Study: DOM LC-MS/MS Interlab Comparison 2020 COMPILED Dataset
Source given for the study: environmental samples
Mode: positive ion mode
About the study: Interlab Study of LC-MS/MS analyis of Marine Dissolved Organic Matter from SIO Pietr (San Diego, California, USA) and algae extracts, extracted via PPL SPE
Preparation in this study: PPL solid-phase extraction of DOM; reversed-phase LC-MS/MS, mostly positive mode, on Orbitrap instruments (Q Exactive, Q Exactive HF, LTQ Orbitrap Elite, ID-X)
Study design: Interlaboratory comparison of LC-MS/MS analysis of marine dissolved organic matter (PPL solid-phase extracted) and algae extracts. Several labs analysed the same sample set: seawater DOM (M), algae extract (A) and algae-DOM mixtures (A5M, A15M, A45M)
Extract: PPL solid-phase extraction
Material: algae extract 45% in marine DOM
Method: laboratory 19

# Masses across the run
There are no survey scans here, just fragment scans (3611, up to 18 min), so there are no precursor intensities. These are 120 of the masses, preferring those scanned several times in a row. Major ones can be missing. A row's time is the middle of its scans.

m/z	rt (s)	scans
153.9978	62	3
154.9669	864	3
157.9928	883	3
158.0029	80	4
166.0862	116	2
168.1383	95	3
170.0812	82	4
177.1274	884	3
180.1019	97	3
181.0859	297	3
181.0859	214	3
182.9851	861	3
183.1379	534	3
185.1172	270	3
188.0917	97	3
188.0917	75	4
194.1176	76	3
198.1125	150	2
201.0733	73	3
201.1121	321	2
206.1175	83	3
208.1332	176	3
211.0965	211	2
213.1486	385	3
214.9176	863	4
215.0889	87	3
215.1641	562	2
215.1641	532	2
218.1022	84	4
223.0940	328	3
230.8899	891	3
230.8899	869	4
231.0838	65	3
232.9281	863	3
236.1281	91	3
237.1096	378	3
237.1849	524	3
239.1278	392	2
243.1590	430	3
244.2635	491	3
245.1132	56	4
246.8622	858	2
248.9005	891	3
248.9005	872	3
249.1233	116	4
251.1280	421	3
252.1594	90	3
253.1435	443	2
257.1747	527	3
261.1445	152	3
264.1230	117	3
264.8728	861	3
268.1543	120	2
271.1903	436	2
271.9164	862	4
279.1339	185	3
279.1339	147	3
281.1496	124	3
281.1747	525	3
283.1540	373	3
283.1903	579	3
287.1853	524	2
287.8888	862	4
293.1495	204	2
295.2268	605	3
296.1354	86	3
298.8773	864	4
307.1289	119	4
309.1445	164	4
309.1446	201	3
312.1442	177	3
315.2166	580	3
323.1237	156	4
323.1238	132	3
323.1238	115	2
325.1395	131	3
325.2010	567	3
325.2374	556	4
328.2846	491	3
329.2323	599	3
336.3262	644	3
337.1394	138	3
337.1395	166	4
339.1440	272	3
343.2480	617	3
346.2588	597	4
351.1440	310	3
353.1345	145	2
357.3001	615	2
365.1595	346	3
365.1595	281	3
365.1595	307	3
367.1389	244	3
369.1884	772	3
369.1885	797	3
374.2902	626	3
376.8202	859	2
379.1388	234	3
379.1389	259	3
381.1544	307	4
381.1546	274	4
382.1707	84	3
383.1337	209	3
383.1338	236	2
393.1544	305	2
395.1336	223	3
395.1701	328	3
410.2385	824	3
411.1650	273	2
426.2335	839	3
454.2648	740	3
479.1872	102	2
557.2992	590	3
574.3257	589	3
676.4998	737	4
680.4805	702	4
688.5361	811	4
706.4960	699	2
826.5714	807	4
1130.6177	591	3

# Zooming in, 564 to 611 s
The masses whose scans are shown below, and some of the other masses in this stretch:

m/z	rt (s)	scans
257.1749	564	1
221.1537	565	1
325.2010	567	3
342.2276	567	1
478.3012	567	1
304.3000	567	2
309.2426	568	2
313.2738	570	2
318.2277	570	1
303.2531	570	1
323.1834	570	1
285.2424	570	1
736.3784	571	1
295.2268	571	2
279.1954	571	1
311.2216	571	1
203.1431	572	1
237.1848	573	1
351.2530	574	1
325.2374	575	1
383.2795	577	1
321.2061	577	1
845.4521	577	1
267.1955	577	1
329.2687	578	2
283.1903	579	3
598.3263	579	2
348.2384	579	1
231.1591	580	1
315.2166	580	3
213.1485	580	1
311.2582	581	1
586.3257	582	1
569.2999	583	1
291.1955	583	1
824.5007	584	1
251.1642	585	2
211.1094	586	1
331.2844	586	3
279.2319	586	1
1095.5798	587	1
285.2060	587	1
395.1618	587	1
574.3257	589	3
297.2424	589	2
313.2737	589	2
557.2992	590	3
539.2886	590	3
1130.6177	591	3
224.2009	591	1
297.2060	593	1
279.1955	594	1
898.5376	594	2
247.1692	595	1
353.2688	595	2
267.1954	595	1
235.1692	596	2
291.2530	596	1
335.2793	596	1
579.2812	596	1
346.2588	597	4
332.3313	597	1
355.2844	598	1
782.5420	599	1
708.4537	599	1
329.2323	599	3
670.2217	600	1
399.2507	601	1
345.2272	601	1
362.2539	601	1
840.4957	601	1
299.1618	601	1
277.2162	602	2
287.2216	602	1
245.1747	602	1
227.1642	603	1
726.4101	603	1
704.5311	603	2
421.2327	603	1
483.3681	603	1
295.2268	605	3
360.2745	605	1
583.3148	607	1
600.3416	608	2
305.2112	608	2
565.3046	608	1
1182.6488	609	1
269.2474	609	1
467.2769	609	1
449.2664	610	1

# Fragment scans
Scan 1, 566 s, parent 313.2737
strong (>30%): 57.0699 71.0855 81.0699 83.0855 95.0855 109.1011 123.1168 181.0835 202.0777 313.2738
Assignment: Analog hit: FA 18:1 | [M+H]+ | delta +30.0106 | +CH2O. 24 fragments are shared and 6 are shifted. Likely C19H36O3, observed as [M+H]+. Treat the relationship as a lead only.
Annotated peaks: 57.0699 C4H9+; 71.0855 C5H11+; 81.0699 C6H9+; 83.0855 C6H11+; 95.0855 C7H11+; 109.1011 C8H13+; 313.2738 precursor

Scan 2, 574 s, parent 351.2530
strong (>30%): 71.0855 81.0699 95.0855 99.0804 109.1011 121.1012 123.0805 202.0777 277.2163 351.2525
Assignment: Composition C21H35O4+; not identified further.
Annotated peaks: 71.0855 C5H11+; 81.0699 C6H9+; 95.0855 C7H11+; 99.0804 C6H11O+; 109.1011 C8H13+; 277.2163 C18H29O2+ (loss of C3H6O2); 351.2525 precursor
Chance of each structure: CCC1OC(=O)C(C)C(O)C(C)C(O)C(C)CC(C)C(=O)C(C)=CC1C as [M+H-H2O]+ 6%; CCC1OC(=O)C(C)=CC(C)C(O)C(C)CC(C)C(=O)C(C)=CC1C as [M+H]+ 4%; other 90%

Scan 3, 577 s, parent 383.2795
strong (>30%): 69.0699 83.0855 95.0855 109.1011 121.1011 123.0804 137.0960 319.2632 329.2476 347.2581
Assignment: Composition C22H39O5+; not identified further.
Annotated peaks: 69.0699 C5H9+; 83.0855 C6H11+; 95.0855 C7H11+; 109.1011 C8H13+; 319.2632 C21H35O2+ (loss of CH2O2 + H2O); 329.2476 C22H33O2+ (loss of 3 H2O); 347.2581 C22H35O3+ (loss of 2 H2O)

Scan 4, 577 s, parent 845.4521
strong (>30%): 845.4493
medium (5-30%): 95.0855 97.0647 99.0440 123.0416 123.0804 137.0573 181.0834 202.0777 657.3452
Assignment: Likely formula C40H70O17 ([M+Na]+, ion C40H70NaO17+). This ion alone may not settle the call.
Annotated peaks: 95.0855 C7H11+; 97.0647 C6H9O+; 99.0440 C5H7O2+; 123.0416 C5H8NaO2+; 137.0573 C6H10NaO2+; 181.0834 C8H14NaO3+; 657.3452 C31H54NaO13+ (loss of C9H16O4); 845.4493 precursor

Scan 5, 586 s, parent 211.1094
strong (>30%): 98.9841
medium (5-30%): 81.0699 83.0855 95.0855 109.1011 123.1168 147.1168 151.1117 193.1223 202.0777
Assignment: [M+H]+ of C8H19O4P; a weak lead is Di-n-butyl phosphate, CCCCOP(=O)(O)OCCCC or something close to it. Class: Organic phosphoric acids and derivatives.
Annotated peaks: 81.0699 C6H9+; 83.0855 C6H11+; 95.0855 C7H11+; 98.9841 H4O4P+ (loss of C8H16); 109.1011 C8H13+
Chance of each structure for C8H19O4P [M+H]+: Di-n-butyl phosphate, CCCCOP(=O)(O)OCCCC 36%; other 64%

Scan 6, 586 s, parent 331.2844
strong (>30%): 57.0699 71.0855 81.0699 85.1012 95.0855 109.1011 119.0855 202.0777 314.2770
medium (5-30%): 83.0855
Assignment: Composition C19H39O4+; not identified further.
Annotated peaks: 57.0699 C4H9+; 71.0855 C5H11+; 81.0699 C6H9+; 83.0855 C6H11+; 85.1012 C6H13+; 95.0855 C7H11+; 109.1011 C8H13+; 119.0855 C9H11+

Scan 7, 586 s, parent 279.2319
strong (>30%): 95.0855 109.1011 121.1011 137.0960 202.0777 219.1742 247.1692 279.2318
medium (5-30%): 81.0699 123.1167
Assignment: Composition C18H31O2+; not identified further.
Annotated peaks: 81.0699 C6H9+ (loss of C12H22O2); 95.0855 C7H11+ (loss of C11H20O2); 109.1011 C8H13+ (loss of C10H18O2); 219.1742 C15H23O+ (loss of C3H8O); 279.2318 precursor

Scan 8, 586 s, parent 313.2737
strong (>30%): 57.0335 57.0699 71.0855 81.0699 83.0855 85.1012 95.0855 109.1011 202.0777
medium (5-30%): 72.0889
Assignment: Likely the lipid MG 16:0 (C19H38O4, [M+H-H2O]+).
Annotated peaks: 57.0335 C3H5O+; 57.0699 C4H9+; 71.0855 C5H11+; 81.0699 C6H9+; 83.0855 C6H11+; 85.1012 C6H13+; 95.0855 C7H11+; 109.1011 C8H13+

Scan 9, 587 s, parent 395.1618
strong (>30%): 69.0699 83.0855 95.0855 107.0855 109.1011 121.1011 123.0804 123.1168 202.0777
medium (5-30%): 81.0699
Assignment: Likely formula C20H27O6P ([M+H]+, ion C20H28O6P+). This scan alone may not settle the call.
Annotated peaks: 69.0699 C5H9+; 81.0699 C6H9+; 83.0855 C6H11+; 95.0855 C7H11+; 107.0855 C8H11+; 109.1011 C8H13+
Chance of each structure for C20H27O6P [M+H]+: CCCCOCCOCCOP(=O)(Oc1ccccc1)Oc1ccccc1 (in silico) 16%; other 84%

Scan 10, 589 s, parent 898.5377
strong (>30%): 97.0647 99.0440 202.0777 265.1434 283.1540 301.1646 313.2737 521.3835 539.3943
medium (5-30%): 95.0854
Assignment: Tentative composition C43H80NO18+. This scan alone may not settle the call.
Annotated peaks: 95.0854 C7H11+; 97.0647 C6H9O+; 99.0440 C5H7O2+; 265.1434 C15H21O4+; 283.1540 C15H23O5+; 301.1646 C15H25O6+; 313.2737 C19H37O3+; 521.3835 C31H53O6+; 539.3943 C31H55O7+

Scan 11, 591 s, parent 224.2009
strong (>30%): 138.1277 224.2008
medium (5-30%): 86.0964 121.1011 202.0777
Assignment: Likely formula C14H25NO ([M+H]+, ion C14H26NO+).
Annotated peaks: 86.0964 C5H12N+ (loss of C9H14O); 138.1277 C9H16N+ (loss of C5H10O); 224.2008 precursor

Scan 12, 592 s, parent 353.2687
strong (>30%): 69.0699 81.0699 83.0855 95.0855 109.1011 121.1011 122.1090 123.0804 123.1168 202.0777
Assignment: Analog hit: FA 18:1;O2 | [M+H-H2O]+ | delta +56.0262 | +C3H4O. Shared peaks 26, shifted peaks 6. Ion formula C21H37O4+. Treat the relationship as a lead only.
Annotated peaks: 69.0699 C5H9+; 81.0699 C6H9+; 83.0855 C6H11+; 95.0855 C7H11+; 109.1011 C8H13+

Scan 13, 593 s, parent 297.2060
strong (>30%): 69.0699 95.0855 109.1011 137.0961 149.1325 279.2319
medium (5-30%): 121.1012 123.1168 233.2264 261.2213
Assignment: Composition C17H29O4+; not identified further.
Annotated peaks: 69.0699 C5H9+; 95.0855 C7H11+; 109.1011 C8H13+ (loss of C9H16O4); 149.1325 C11H17+ (loss of C6H12O4)

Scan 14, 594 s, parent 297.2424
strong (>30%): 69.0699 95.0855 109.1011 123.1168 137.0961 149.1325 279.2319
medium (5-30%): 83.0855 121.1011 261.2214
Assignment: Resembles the [M+H]+ spectrum of FA 16:1 (m/z 255.2319); the precursor differs by +C2H2O. (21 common, 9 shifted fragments) Formula C18H32O3, [M+H]+. The link is tentative.
Annotated peaks: 69.0699 C5H9+; 83.0855 C6H11+; 95.0855 C7H11+; 109.1011 C8H13+ (loss of C10H20O3); 149.1325 C11H17+ (loss of C7H16O3); 261.2214 C18H29O+ (loss of 2 H2O); 279.2319 C18H31O2+ (loss of H2O)

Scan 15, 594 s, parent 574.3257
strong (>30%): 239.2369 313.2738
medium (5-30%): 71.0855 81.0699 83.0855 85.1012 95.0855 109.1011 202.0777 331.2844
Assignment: Tentatively the lipid SQMG 16:0 (C25H48O11S, [M+NH4]+).
Annotated peaks: 71.0855 C5H11+; 81.0699 C6H9+; 83.0855 C6H11+; 85.1012 C6H13+; 95.0855 C7H11+; 109.1011 C8H13+; 239.2369 C16H31O+; 313.2738 C19H37O3+; 331.2844 C19H39O4+

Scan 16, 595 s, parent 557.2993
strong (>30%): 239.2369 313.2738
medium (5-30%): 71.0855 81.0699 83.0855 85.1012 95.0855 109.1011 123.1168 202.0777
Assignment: Appears at about the same time as scan 15, and the two masses fit one molecule, C25H48O11S, as [M+NH4]+ there and [M+H]+ here. Likely the lipid SQMG 16:0 (C25H48O11S, [M+H]+).
Annotated peaks: 71.0855 C5H11+; 81.0699 C6H9+; 83.0855 C6H11+; 85.1012 C6H13+; 95.0855 C7H11+; 109.1011 C8H13+; 239.2369 C16H31O+; 313.2738 C19H37O3+

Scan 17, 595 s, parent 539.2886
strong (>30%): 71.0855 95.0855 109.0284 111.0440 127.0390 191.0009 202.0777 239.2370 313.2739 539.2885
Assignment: Comes out with scan 15, and the two masses fit one molecule, C25H48O11S, as [M+NH4]+ there and [M+H-H2O]+ here. That would make the ion C25H47O10S+.
Annotated peaks: 71.0855 C5H11+; 95.0855 C7H11+; 109.0284 C6H5O2+; 111.0440 C6H7O2+; 127.0390 C6H7O3+; 191.0009 C6H7O5S+; 239.2370 C16H31O+; 313.2739 C19H37O3+; 539.2885 precursor

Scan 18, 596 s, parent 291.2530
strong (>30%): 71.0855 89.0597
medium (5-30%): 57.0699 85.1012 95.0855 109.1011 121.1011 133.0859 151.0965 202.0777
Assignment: [M+H]+ of C16H34O4; a weak lead is 2-[2-(2-decoxyethoxy)ethoxy]ethanol, CCCCCCCCCCOCCOCCOCCO or something close to it.
Annotated peaks: 57.0699 C4H9+; 71.0855 C5H11+; 85.1012 C6H13+; 95.0855 C7H11+; 109.1011 C8H13+; 151.0965 C6H15O4+ (loss of C10H20)

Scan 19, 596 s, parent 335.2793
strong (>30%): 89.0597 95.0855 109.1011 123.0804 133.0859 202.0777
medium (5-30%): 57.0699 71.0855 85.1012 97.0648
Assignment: [M+H]+ of C18H38O5; a weak lead is 2-[2-[2-(2-decoxyethoxy)ethoxy]ethoxy]ethanol, CCCCCCCCCCOCCOCCOCCOCCO or something close to it. Class: Organooxygen compounds. This scan alone may not settle the call.
Annotated peaks: 57.0699 C4H9+; 71.0855 C5H11+; 85.1012 C6H13+; 95.0855 C7H11+; 97.0648 C6H9O+; 109.1011 C8H13+

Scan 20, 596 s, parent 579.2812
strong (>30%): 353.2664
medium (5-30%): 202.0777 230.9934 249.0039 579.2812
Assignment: Likely the lipid SQMG 16:0 (C25H48O11S, [M+Na]+).
Annotated peaks: 230.9934 C6H8NaO6S+; 249.0039 C6H10NaO7S+; 353.2664 C19H38NaO4+; 579.2812 precursor

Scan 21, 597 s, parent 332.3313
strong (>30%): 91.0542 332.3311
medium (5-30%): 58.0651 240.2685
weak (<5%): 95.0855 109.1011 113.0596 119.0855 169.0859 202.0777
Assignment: [M]+ of C23H42N; a weak lead is Benzyl-dimethyl-tetradecylammonium, CCCCCCCCCCCCCC[N+](C)(C)Cc1ccccc1 or something close to it. Class: Benzene and substituted derivatives.
Annotated peaks: 58.0651 C3H8N+; 91.0542 C7H7+; 95.0855 C7H11+; 109.1011 C8H13+; 119.0855 C9H11+; 240.2685 C16H34N+ (loss of C7H8); 332.3311 precursor

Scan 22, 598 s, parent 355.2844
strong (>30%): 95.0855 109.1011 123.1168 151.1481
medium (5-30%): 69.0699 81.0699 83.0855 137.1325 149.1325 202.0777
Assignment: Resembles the [M+H-H2O]+ spectrum of MG 16:1 (m/z 311.2581); the precursor differs by +C2H4O. 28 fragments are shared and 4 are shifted. Ion formula C21H39O4+. Treat the relationship as a lead only.
Annotated peaks: 69.0699 C5H9+; 81.0699 C6H9+; 83.0855 C6H11+; 95.0855 C7H11+; 109.1011 C8H13+; 137.1325 C10H17+; 149.1325 C11H17+; 151.1481 C11H19+

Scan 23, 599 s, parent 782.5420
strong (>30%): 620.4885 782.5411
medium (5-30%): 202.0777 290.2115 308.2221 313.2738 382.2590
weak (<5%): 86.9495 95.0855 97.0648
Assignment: Neutral losses: C6H10O5 to 620.4885. By mass alone: 97.0648 C6H9O+, 95.0855 C7H11+.

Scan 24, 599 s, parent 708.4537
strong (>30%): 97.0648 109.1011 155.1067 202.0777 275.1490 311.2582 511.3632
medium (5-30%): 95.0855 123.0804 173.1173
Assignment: Likely formula C35H62O13 ([M+NH4]+, ion C35H66NO13+).
Annotated peaks: 95.0855 C7H11+; 97.0648 C6H9O+; 109.1011 C8H13+; 155.1067 C9H15O2+; 173.1173 C9H17O3+; 275.1490 C13H23O6+; 311.2582 C19H35O3+; 511.3632 C29H51O7+ (loss of C6H15NO6)

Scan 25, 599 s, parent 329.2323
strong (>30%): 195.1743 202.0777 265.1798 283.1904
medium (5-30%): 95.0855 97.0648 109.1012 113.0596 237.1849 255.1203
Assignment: Likely formula C18H32O5 ([M+H]+, ion C18H33O5+). This scan alone may not settle the call.
Annotated peaks: 95.0855 C7H11+; 97.0648 C6H9O+; 109.1012 C8H13+; 113.0596 C6H9O2+; 195.1743 C13H23O+ (loss of C5H10O4); 237.1849 C15H25O2+ (loss of C3H8O3); 265.1798 C16H25O3+; 283.1904 C16H27O4+ (loss of C2H6O)

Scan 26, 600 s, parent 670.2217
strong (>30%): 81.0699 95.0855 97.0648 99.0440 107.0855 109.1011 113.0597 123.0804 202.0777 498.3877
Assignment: By mass alone: 113.0597 C6H9O2+, 109.1011 C8H13+, 107.0855 C8H11+, 99.0440 C5H7O2+, 97.0648 C6H9O+, 95.0855 C7H11+, 81.0699 C6H9+.

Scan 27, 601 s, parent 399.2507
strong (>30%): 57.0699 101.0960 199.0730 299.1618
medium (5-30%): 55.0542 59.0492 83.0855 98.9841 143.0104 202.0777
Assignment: C18H39O7P, seen as [M+H]+; assigned to Tri(butoxyethyl)phosphate, CCCCOCCOP(=O)(OCCOCCCC)OCCOCCCC.
Annotated peaks: 55.0542 C4H7+; 57.0699 C4H9+ from *CCCC; 59.0492 C3H7O+; 83.0855 C6H11+; 98.9841 H4O4P+; 101.0960 C6H13O+ from *CCOCCCC; 143.0104 C2H8O5P+; 199.0730 C6H16O5P+; 299.1618 C12H28O6P+ from *OP(=O)(OCCOCCCC)OCCOCCCC
Chance of each structure for C18H39O7P [M+H]+: Tri(butoxyethyl)phosphate, CCCCOCCOP(=O)(OCCOCCCC)OCCOCCCC 97%; other 3%

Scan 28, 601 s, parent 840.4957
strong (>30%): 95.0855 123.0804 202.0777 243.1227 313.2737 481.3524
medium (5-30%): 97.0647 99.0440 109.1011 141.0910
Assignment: Likely formula C40H70O17 ([M+NH4]+, ion C40H74NO17+). This scan alone may not settle the call.
Annotated peaks: 95.0855 C7H11+; 97.0647 C6H9O+; 99.0440 C5H7O2+; 109.1011 C8H13+; 141.0910 C8H13O2+; 243.1227 C12H19O5+; 313.2737 C19H37O3+; 481.3524 C28H49O6+

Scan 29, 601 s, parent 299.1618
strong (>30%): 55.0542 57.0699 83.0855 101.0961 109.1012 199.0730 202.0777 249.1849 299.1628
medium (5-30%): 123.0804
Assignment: Likely Bis(2-butoxyethyl) hydrogen phosphate, CCCCOCCOP(=O)(O)OCCOCCCC or a close isomer (C12H27O6P, [M+H]+). Class: Organic phosphoric acids and derivatives.
Annotated peaks: 55.0542 C4H7+; 57.0699 C4H9+; 83.0855 C6H11+; 101.0961 C6H13O+ (loss of C6H15O5P); 109.1012 C8H13+; 199.0730 C6H16O5P+ (loss of C6H12O); 299.1628 precursor
Chance of each structure for C12H27O6P [M+H]+: Bis(2-butoxyethyl) hydrogen phosphate, CCCCOCCOP(=O)(O)OCCOCCCC 49%; bis[2-(2-methylpropoxy)ethyl] hydrogen phosphate, CC(C)COCCOP(=O)(O)OCCOCC(C)C 3%; other 48%

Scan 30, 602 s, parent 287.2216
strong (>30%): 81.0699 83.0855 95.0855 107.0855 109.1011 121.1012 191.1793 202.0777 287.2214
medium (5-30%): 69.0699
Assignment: Likely formula C16H30O4 ([M+H]+, ion C16H31O4+).
Annotated peaks: 69.0699 C5H9+; 81.0699 C6H9+; 83.0855 C6H11+; 95.0855 C7H11+ (loss of C9H20O4); 107.0855 C8H11+; 109.1011 C8H13+ (loss of C8H18O4); 191.1793 C14H23+; 287.2214 precursor

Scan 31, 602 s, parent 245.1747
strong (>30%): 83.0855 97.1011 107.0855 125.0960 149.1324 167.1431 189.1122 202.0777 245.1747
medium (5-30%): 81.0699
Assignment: Likely formula C13H24O4 ([M+H]+, ion C13H25O4+).
Annotated peaks: 81.0699 C6H9+ (loss of C7H16O4); 83.0855 C6H11+ (loss of C7H14O4); 97.1011 C7H13+ (loss of C6H12O4); 107.0855 C8H11+; 125.0960 C8H13O+ (loss of C5H12O3); 149.1324 C11H17+; 167.1431 C11H19O+ (loss of C2H6O3); 189.1122 C9H17O4+ (loss of C4H8); 245.1747 precursor
Chance of each structure for C13H24O4 [M+H]+: 12-methoxy-12-oxododecanoic acid, COC(=O)CCCCCCCCCCC(=O)O 15%; Brassylic acid, O=C(O)CCCCCCCCCCCC(=O)O 3%; other 82%

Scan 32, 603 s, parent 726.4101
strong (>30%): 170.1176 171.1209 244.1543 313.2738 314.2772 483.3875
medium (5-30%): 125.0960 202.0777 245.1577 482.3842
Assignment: By mass alone: 170.1176 C9H16NO2+, 125.0960 C8H13O+.

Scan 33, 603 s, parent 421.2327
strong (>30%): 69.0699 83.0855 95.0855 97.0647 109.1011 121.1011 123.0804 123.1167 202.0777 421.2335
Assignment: Elutes with scan 27, and together they fit one molecule, C18H39O7P, as [M+H]+ there and [M+Na]+ here. [M+Na]+ of C18H39O7P; best candidate, uncertain: Tri(butoxyethyl)phosphate, CCCCOCCOP(=O)(OCCOCCCC)OCCOCCCC. This scan alone may not settle the call.
Annotated peaks: 69.0699 C5H9+; 83.0855 C6H11+; 95.0855 C7H11+; 97.0647 C6H9O+; 109.1011 C8H13+; 421.2335 precursor
Chance of each structure for C18H39O7P [M+Na]+: Tri(butoxyethyl)phosphate, CCCCOCCOP(=O)(OCCOCCCC)OCCOCCCC 65%; other 35%

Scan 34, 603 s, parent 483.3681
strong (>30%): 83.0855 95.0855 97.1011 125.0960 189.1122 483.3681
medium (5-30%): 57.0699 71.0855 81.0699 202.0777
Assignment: Formula candidates: C28H51O6+, score 0.89. The first would be C28H50O6 as [M+H]+. If C28H51O6+: assigned ions: 189.1122 C9H17O4+, 125.0960 C8H13O+, 97.1011 C7H13+, 95.0855 C7H11+, 83.0855 C6H11+, 81.0699 C6H9+, 71.0855 C5H11+, 57.0699 C4H9+.

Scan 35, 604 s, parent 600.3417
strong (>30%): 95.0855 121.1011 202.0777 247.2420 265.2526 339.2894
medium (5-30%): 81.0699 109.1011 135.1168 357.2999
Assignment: Tentatively the lipid SQMG 18:1 (C27H50O11S, [M+NH4]+).
Annotated peaks: 81.0699 C6H9+; 95.0855 C7H11+; 109.1011 C8H13+; 135.1168 C10H15+; 247.2420 C18H31+; 265.2526 C18H33O+; 339.2894 C21H39O3+; 357.2999 C21H41O4+

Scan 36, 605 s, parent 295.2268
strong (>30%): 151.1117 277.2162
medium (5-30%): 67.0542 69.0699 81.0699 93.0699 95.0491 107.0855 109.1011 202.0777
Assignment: Tentatively the lipid FA 18:3;O (C18H30O3, [M+H]+).
Annotated peaks: 67.0542 C5H7+; 69.0699 C5H9+; 81.0699 C6H9+; 93.0699 C7H9+; 95.0491 C6H7O+; 107.0855 C8H11+ (loss of C10H20O3); 109.1011 C8H13+ (loss of C10H18O3); 151.1117 C10H15O+ (loss of C8H16O2); 277.2162 C18H29O2+ (loss of H2O)

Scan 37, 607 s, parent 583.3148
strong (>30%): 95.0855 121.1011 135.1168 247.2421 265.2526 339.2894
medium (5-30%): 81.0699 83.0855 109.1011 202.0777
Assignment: Comes out with scan 35, and the two masses fit one molecule, C27H50O11S, as [M+NH4]+ there and [M+H]+ here. Tentatively the lipid SQMG 18:1 (C27H50O11S, [M+H]+).
Annotated peaks: 81.0699 C6H9+; 83.0855 C6H11+; 95.0855 C7H11+; 109.1011 C8H13+; 135.1168 C10H15+; 247.2421 C18H31+; 265.2526 C18H33O+; 339.2894 C21H39O3+

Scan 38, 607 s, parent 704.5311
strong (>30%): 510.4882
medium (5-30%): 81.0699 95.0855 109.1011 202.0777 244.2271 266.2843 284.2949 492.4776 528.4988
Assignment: [M+H]+ of C38H73NO10; a weak lead is Alpha-Galactouronosylceramide II, CCCCCCCCCCCCCCCC(O)C(COC1OC(C(=O)O)C(O)C(O)C1O)NC(=O)C(O)CCCCCCCCCCCC or something close to it.
Annotated peaks: 81.0699 C6H9+; 95.0855 C7H11+; 109.1011 C8H13+; 244.2271 C14H30NO2+; 266.2843 C18H36N+; 284.2949 C18H38NO+; 492.4776 C32H62NO2+; 510.4882 C32H64NO3+ (loss of C6H10O7); 528.4988 C32H66NO4+ (loss of C6H8O6)

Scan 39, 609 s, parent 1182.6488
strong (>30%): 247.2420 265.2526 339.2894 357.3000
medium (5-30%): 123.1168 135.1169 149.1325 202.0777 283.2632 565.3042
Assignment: Comes out with scan 35, and together they fit one molecule, C27H50O11S, as [M+NH4]+ there and [2M+NH4]+ here. Tentatively the lipid SQMG 18:1 (C27H50O11S, [2M+NH4]+). This ion alone may not settle the call.
Annotated peaks: 135.1169 C10H15+; 149.1325 C11H17+; 247.2420 C18H31+; 265.2526 C18H33O+; 283.2632 C18H35O2+; 339.2894 C21H39O3+; 357.3000 C21H41O4+

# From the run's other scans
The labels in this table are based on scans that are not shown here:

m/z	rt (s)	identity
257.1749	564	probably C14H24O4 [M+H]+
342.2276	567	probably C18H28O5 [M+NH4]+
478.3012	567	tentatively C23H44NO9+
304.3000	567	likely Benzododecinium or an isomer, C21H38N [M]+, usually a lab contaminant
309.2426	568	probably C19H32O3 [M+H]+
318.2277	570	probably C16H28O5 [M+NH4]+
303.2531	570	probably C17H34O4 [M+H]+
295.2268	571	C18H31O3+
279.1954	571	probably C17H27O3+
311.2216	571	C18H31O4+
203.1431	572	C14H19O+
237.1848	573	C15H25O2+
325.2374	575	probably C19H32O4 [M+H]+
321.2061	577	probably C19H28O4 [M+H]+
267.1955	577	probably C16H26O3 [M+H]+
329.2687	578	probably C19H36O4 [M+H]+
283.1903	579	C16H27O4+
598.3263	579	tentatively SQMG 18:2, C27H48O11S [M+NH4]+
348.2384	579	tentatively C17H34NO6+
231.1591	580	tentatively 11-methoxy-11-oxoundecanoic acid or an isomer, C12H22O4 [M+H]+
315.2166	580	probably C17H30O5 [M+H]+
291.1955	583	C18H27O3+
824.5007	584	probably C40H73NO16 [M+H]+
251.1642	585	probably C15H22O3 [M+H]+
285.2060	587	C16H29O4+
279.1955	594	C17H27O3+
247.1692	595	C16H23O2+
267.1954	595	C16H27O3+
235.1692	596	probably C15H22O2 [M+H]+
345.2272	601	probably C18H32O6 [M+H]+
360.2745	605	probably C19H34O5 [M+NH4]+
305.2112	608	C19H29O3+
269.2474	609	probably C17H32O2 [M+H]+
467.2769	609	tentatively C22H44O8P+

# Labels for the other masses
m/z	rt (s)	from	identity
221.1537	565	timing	probably [M+H-2H2O]+ of the molecule that gives 257.1749 (C14H24O4)
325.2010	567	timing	probably [M+H]+ of the molecule that gives 342.2276 (C18H28O5)
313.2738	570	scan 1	probably C19H36O3 [M+H]+
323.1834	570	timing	probably [M+Na]+ of the molecule that gives 318.2277 (C16H28O5)
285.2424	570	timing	probably [M+H-H2O]+ of the molecule that gives 303.2531 (C17H34O4)
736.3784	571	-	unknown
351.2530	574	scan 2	C21H35O4+
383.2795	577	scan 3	C22H39O5+
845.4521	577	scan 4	probably C40H70O17 [M+Na]+
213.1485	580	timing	probably [M+H-H2O]+ of the molecule that gives 231.1591 (tentatively 11-methoxy-11-oxoundecanoic acid or an isomer)
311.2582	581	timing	probably [M+H-H2O]+ of the molecule that gives 329.2687 (C19H36O4)
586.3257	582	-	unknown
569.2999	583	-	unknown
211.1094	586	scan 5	tentatively Di-n-butyl phosphate or an isomer, C8H19O4P [M+H]+, usually a lab contaminant
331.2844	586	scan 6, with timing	probably [M+H]+ of the molecule that gives 313.2737 (likely MG 16:0)
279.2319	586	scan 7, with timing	probably [M+H-H2O]+ of the molecule that gives 297.2424 (C18H32O3)
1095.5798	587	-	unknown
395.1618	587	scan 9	probably C20H27O6P [M+H]+
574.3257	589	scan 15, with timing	probably [M+NH4]+ of the molecule that gives 557.2992 (likely SQMG 16:0)
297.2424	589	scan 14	probably C18H32O3 [M+H]+
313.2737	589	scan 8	likely MG 16:0, C19H38O4 [M+H-H2O]+
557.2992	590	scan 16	likely SQMG 16:0, C25H48O11S [M+H]+
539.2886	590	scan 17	probably C25H47O10S+
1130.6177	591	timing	probably [2M+NH4]+ of the molecule that gives 557.2992 (likely SQMG 16:0)
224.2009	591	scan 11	probably C14H25NO [M+H]+
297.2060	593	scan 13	C17H29O4+
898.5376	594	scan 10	tentatively C43H80NO18+
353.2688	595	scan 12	C21H37O4+
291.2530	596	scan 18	tentatively 2-[2-(2-decoxyethoxy)ethoxy]ethanol or an isomer, C16H34O4 [M+H]+, usually a lab contaminant
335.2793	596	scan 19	tentatively 2-[2-[2-(2-decoxyethoxy)ethoxy]ethoxy]ethanol or an isomer, C18H38O5 [M+H]+, usually a lab contaminant
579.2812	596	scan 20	likely SQMG 16:0, C25H48O11S [M+Na]+
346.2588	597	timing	probably [M+NH4]+ of the molecule that gives 329.2323 (C18H32O5)
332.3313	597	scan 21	tentatively Benzyl-dimethyl-tetradecylammonium or an isomer, C23H42N [M]+, usually a lab contaminant
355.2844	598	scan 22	C21H39O4+
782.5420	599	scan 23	unknown
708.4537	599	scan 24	probably C35H62O13 [M+NH4]+
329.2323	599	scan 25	probably C18H32O5 [M+H]+
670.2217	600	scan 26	unknown
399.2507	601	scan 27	Tri(butoxyethyl)phosphate, C18H39O7P [M+H]+, usually a lab contaminant
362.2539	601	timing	probably [M+NH4]+ of the molecule that gives 345.2272 (C18H32O6)
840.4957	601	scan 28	probably C40H70O17 [M+NH4]+
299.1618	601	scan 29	likely Bis(2-butoxyethyl) hydrogen phosphate or an isomer, C12H27O6P [M+H]+, usually a lab contaminant
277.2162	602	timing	probably [M+H-H2O]+ of the molecule that gives 295.2268 (tentatively FA 18:3;O)
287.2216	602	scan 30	probably C16H30O4 [M+H]+
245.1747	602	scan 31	probably C13H24O4 [M+H]+
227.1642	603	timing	probably [M+H-H2O]+ of the molecule that gives 245.1747 (C13H24O4)
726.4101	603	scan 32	unknown
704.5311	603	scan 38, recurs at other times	tentatively Alpha-Galactouronosylceramide II or an isomer, C38H73NO10 [M+H]+ (perhaps background, or a peak's tail)
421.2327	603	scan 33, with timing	probably [M+Na]+ of the molecule that gives 399.2507 (Tri(butoxyethyl)phosphate), usually a lab contaminant
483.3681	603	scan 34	unknown
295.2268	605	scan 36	tentatively FA 18:3;O, C18H30O3 [M+H]+
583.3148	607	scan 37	tentatively SQMG 18:1, C27H50O11S [M+H]+
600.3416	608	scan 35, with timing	probably [M+NH4]+ of the molecule that gives 583.3148 (tentatively SQMG 18:1)
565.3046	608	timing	probably [M+H-H2O]+ of the molecule that gives 583.3148 (tentatively SQMG 18:1)
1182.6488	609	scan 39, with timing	probably [2M+NH4]+ of the molecule that gives 583.3148 (tentatively SQMG 18:1)
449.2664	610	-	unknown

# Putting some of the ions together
- At 564 s, 2 masses probably come from one molecule, C14H24O4: 257.1749 [M+H]+ and 221.1537 [M+H-2H2O]+.
- At 567 s, 2 masses probably come from one molecule, C18H28O5: 342.2276 [M+NH4]+ and 325.2010 [M+H]+.
- At 570 s, 2 masses probably come from one molecule, C16H28O5: 318.2277 [M+NH4]+ and 323.1834 [M+Na]+.
- At 570 s, 2 masses probably come from one molecule, C17H34O4: 303.2531 [M+H]+ and 285.2424 [M+H-H2O]+.
- At 578 s, 2 masses probably come from one molecule, C19H36O4: 329.2687 [M+H]+ and 311.2582 [M+H-H2O]+.
- At 580 s, 2 masses probably come from one molecule, tentatively 11-methoxy-11-oxoundecanoic acid or an isomer (C12H22O4): 231.1591 [M+H]+ and 213.1485 [M+H-H2O]+.
- At 589 s, 2 masses probably come from one molecule, C18H32O3: 297.2424 [M+H]+ and 279.2319 [M+H-H2O]+.
- At 589 s, 2 masses probably come from one molecule, likely MG 16:0 (C19H38O4): 313.2737 [M+H-H2O]+ and 331.2844 [M+H]+.
- At 590 s, 3 masses probably come from one molecule, likely SQMG 16:0 (C25H48O11S): 557.2992 [M+H]+, 574.3257 [M+NH4]+ and 1130.6177 [2M+NH4]+.
- At 599 s, 2 masses probably come from one molecule, C18H32O5: 329.2323 [M+H]+ and 346.2588 [M+NH4]+.
- At 601 s, 2 masses probably come from one molecule, Tri(butoxyethyl)phosphate (C18H39O7P), usually a lab contaminant: 399.2507 [M+H]+ and 421.2327 [M+Na]+.
- At 601 s, 2 masses probably come from one molecule, C18H32O6: 345.2272 [M+H]+ and 362.2539 [M+NH4]+.
- At 602 s, 2 masses probably come from one molecule, C13H24O4: 245.1747 [M+H]+ and 227.1642 [M+H-H2O]+.
- At 605 s, 2 masses probably come from one molecule, tentatively FA 18:3;O (C18H30O3): 295.2268 [M+H]+ and 277.2162 [M+H-H2O]+.
- At 607 s, 4 masses probably come from one molecule, tentatively SQMG 18:1 (C27H50O11S): 583.3148 [M+H]+, 600.3416 [M+NH4]+, 565.3046 [M+H-H2O]+ and 1182.6488 [2M+NH4]+.